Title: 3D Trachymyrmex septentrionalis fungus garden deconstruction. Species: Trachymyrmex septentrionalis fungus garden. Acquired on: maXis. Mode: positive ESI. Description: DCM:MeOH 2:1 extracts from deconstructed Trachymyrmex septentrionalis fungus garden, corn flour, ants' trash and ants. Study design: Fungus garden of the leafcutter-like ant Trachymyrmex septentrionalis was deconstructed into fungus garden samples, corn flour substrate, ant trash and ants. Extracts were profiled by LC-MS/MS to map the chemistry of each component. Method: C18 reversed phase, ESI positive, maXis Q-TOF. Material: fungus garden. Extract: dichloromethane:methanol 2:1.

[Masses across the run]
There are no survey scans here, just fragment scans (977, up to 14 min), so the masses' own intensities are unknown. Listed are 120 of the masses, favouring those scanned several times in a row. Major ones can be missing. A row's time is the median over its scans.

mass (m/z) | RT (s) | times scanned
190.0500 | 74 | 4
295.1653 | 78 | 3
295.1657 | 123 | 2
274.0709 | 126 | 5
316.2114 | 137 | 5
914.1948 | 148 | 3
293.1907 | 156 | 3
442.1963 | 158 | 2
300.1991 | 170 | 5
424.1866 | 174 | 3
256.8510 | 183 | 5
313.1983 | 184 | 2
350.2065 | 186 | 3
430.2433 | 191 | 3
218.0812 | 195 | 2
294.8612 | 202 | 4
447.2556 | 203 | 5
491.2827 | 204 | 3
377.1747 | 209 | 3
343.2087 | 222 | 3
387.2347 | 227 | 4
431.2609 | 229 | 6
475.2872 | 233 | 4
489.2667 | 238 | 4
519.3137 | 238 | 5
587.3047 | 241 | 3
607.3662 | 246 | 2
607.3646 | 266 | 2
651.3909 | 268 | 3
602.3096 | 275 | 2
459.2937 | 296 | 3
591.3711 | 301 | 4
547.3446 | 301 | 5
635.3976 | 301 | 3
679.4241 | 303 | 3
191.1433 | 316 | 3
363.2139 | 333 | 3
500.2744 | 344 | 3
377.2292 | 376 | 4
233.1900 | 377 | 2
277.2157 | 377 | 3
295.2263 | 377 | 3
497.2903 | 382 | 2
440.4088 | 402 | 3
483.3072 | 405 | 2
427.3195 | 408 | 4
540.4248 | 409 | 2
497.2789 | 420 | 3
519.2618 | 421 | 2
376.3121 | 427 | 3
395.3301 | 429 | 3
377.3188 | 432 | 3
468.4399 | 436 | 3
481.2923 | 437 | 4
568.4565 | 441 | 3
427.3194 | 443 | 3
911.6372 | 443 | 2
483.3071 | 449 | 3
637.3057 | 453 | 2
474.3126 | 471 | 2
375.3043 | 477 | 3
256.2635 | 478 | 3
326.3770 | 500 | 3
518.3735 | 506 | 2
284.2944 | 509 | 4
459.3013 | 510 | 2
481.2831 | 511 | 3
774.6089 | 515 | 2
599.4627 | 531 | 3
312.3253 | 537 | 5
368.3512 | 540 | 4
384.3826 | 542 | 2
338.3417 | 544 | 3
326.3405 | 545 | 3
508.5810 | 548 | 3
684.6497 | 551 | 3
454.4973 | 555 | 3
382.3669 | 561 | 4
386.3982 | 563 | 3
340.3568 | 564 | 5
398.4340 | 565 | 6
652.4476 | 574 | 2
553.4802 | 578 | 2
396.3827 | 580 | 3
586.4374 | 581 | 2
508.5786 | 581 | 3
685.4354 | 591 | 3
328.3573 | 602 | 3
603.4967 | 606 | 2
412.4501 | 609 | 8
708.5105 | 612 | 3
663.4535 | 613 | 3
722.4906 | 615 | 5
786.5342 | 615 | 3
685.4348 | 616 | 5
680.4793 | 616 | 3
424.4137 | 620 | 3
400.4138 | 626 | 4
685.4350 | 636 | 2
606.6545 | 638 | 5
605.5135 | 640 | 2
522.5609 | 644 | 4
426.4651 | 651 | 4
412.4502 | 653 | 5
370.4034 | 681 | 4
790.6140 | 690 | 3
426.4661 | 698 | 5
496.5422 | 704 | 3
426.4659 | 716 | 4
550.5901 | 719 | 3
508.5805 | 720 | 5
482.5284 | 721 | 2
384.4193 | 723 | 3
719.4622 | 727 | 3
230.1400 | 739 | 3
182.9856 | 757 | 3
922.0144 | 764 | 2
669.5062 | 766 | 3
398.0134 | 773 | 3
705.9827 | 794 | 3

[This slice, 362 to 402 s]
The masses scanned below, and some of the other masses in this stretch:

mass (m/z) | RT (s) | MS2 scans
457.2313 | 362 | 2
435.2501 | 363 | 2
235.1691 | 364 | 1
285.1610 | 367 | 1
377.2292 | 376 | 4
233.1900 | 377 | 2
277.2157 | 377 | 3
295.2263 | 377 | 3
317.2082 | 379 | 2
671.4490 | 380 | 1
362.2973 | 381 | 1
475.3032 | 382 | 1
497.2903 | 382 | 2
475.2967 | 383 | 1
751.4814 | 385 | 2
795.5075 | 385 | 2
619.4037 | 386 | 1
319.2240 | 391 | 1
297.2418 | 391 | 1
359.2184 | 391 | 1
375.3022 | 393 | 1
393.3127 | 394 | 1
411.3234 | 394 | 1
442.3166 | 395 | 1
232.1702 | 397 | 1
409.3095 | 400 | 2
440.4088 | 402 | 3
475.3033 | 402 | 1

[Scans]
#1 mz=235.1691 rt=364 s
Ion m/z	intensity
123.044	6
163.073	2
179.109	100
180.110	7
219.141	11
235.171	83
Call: Composition C15H23O2+; not identified further. A better scan would help confirm this. Much of the strong signal is not assigned to this ion.

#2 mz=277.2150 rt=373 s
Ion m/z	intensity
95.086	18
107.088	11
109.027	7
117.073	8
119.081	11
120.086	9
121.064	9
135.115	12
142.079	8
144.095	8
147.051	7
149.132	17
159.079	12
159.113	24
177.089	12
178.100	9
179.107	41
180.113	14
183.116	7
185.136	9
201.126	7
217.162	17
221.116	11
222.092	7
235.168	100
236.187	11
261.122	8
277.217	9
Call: Best ion formula, uncertain: C18H29O2+. A better scan would help confirm this.

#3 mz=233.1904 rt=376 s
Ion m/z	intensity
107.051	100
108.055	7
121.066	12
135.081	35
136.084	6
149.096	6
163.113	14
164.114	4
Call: Best ion formula, uncertain: C16H25O+. The call may need more than this one scan. Much of the strong signal is not assigned to this ion.

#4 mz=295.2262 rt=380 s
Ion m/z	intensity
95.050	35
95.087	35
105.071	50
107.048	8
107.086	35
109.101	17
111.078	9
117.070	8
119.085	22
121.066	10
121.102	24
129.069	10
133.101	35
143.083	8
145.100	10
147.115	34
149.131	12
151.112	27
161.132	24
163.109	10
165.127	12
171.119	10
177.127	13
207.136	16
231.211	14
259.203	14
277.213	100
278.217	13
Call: Best ion formula, uncertain: C18H31O3+.
Peaks: 95.050 C6H7O+ | 95.087 C7H11+ | 105.071 C8H9+ | 107.086 C8H11+ | 109.101 C8H13+ | 117.070 C9H9+ | 119.085 C9H11+ | 121.066 C8H9O+ | 121.102 C9H13+ | 151.112 C10H15O+ | 165.127 C11H17O+ | 177.127 C12H17O+ | 231.211 C17H27+ (CH2O2 + H2O lost)

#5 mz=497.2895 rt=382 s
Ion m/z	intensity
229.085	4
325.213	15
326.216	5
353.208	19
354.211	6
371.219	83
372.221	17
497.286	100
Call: Best ion formula, uncertain: C28H42NaO6+. A better scan would help confirm this.
Peaks: 229.085 C12H14NaO3+ | 325.213 C20H30NaO2+ | 353.208 C21H30NaO3+ | 371.219 C21H32NaO4+

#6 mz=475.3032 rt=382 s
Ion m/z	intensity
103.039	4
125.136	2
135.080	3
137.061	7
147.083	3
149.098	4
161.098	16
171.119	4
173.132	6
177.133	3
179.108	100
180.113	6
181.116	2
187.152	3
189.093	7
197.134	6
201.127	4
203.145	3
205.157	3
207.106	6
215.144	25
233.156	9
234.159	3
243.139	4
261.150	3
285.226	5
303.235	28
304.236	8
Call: Best ion formula, uncertain: C28H43O6+.
Peaks: 173.132 C13H17+ | 179.108 C11H15O2+ | 197.134 C15H17+ | 201.127 C14H17O+ | 215.144 C15H19O+ | 233.156 C15H21O2+ | 243.139 C16H19O2+ | 303.235 C20H31O2+

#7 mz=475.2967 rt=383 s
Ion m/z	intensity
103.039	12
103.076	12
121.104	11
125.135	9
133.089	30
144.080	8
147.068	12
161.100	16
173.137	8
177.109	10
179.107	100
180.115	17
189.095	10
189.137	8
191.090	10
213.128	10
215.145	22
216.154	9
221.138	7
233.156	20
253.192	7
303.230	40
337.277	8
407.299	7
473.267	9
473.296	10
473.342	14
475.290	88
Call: Small ions: 103.076 C5H11O2+, 103.039 C4H7O3+.

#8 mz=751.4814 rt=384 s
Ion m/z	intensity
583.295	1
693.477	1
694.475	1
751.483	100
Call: Ion C36H72NaO14+, likely [M+Na]+ of C36H72O14; structure open. A better scan would help confirm this.
Possible structures for C36H72O14 [M+Na]+ (probability): CCCCCCCCCCCCOCCOCCOCCOCCOCCOCCOCCOCCOCCOCCOCCOCC(=O)O: 0.36 | other: 0.64
Peaks: 583.295 C24H48NaO14+ | 751.483 precursor

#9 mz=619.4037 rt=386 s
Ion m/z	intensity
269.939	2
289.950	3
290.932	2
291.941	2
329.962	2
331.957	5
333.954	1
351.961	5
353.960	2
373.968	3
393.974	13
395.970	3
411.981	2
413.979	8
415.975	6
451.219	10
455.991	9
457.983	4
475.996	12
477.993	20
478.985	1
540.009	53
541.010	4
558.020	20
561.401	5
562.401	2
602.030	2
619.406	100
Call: Best ion formula, uncertain: C30H60NaO11+. Much of the strong signal is not assigned to this ion.

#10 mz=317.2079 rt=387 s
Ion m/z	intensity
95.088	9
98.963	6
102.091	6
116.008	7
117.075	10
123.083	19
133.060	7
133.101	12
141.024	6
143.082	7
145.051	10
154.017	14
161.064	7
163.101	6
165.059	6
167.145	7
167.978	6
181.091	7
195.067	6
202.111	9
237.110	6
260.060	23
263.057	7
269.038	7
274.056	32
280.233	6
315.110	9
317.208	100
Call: Best ion formula, uncertain: C18H30NaO3+. Another ion of the same compound would help confirm this.

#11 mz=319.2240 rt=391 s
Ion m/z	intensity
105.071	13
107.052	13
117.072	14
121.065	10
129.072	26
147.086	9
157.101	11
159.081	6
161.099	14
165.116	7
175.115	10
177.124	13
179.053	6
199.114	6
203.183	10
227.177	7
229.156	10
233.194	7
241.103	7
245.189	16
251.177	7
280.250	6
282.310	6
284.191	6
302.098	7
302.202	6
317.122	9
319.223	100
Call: Small ions: 105.071 C8H9+.

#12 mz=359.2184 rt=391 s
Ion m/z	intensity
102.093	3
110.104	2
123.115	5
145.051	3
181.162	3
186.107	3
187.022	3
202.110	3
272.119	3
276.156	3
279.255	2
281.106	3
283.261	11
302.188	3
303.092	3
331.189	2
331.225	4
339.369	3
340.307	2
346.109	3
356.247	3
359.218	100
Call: Losses from the precursor: CO to 331.225, C2H4 to 331.189, HPO3 to 279.255. Small ions: 102.093 C5H12NO+.

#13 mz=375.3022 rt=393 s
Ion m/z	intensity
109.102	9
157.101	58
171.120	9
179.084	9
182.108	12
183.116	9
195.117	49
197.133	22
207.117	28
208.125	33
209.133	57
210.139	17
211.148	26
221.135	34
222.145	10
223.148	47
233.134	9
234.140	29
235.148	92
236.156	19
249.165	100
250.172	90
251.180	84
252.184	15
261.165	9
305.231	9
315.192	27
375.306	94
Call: Small ions: 157.101 C12H13+, 109.102 C8H13+. Tentative formulas, best first: C28H39+, score 0.40.

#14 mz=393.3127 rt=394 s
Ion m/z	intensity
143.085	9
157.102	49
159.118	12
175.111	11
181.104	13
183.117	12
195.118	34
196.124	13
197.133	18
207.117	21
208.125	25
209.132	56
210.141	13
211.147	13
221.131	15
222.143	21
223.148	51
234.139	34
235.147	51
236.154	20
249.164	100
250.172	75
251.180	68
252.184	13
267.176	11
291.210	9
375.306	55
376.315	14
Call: Best ion formula, uncertain: C28H41O+.
Peaks: 143.085 C11H11+ | 157.102 C12H13+ | 159.118 C12H15+ | 183.117 C14H15+ | 195.118 C15H15+ | 197.133 C15H17+ | 207.117 C16H15+ | 208.125 C16H16+• | 209.132 C16H17+ | 210.141 C16H18+• | 222.143 C17H18+• | 223.148 C17H19+ | 235.147 C18H19+ | 249.164 C19H21+ | 250.172 C19H22+• | 251.180 C19H23+ | 267.176 C19H23O+ | 291.210 C22H27+ | 375.306 C28H39+ (H2O lost) | 376.315 C28H40+•

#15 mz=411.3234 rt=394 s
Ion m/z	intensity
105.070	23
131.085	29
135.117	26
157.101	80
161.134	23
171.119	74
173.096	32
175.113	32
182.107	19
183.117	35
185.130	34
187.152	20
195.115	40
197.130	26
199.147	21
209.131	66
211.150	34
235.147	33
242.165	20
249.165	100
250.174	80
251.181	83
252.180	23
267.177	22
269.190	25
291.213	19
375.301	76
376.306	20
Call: Best ion formula, uncertain: C28H43O2+. A better scan would help confirm this.

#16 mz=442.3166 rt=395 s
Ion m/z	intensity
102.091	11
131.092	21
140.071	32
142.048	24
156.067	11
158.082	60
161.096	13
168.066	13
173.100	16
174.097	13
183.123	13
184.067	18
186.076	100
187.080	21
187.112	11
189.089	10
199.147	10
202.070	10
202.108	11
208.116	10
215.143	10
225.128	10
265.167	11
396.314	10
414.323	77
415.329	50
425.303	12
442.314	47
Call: Best ion formula, uncertain: C24H44NO6+.
Peaks: 102.091 C5H12NO+ | 140.071 C7H10NO2+ | 158.082 C7H12NO3+ | 161.096 C11H13O+ | 168.066 C8H10NO3+ | 186.076 C8H12NO4+ | 187.112 C13H15O+ | 202.070 C8H12NO5+ | 202.108 C9H16NO4+ | 215.143 C15H19O+ | 225.128 C16H17O+ | 265.167 C12H25O6+ | 396.314 C23H42NO4+ (CH2O2 lost) | 414.323 C23H44NO5+ (CO lost) | 442.314 precursor

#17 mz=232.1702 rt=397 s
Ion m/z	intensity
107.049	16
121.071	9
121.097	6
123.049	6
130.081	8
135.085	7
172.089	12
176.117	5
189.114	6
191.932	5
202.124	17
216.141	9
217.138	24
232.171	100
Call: Composition C15H22NO+; not identified further. A better scan would help confirm this.

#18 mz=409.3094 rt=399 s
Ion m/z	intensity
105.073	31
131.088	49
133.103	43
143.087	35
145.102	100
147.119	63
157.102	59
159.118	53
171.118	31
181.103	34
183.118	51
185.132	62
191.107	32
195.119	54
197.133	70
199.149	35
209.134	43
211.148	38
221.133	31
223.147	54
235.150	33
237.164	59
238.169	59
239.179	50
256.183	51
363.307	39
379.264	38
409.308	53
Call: Losses from the precursor: CH2O2 to 363.307. Small ions: 171.118 C13H15+, 159.118 C12H15+, 157.102 C12H13+, 145.102 C11H13+, 143.087 C11H11+.

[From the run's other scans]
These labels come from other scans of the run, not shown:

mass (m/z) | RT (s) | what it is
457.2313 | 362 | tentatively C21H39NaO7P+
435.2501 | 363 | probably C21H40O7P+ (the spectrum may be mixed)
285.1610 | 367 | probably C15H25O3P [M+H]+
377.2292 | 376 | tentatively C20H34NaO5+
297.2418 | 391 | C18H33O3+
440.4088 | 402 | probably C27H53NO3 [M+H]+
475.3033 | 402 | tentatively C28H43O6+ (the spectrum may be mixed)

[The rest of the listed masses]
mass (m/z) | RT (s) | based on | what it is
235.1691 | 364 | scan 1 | probably C15H23O2+ (the spectrum may be mixed)
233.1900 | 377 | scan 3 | tentatively C16H25O+ (the spectrum may be mixed)
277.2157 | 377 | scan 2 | tentatively C18H29O2+
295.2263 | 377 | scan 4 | tentatively C18H31O3+
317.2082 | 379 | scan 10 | tentatively C18H30NaO3+
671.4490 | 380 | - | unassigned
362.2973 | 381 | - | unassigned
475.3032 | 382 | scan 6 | tentatively C28H43O6+
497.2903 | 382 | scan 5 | tentatively C28H42NaO6+
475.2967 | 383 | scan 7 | unassigned
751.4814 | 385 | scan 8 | probably C36H72O14 [M+Na]+
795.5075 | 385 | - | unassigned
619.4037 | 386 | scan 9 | tentatively C30H60NaO11+ (the spectrum may be mixed)
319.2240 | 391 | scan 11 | unassigned
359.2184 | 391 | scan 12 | unassigned
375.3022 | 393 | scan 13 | unassigned
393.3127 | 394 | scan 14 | tentatively C28H41O+
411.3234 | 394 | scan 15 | tentatively C28H43O2+
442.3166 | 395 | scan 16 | tentatively C24H44NO6+
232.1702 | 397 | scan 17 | probably C15H22NO+
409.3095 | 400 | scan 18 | unassigned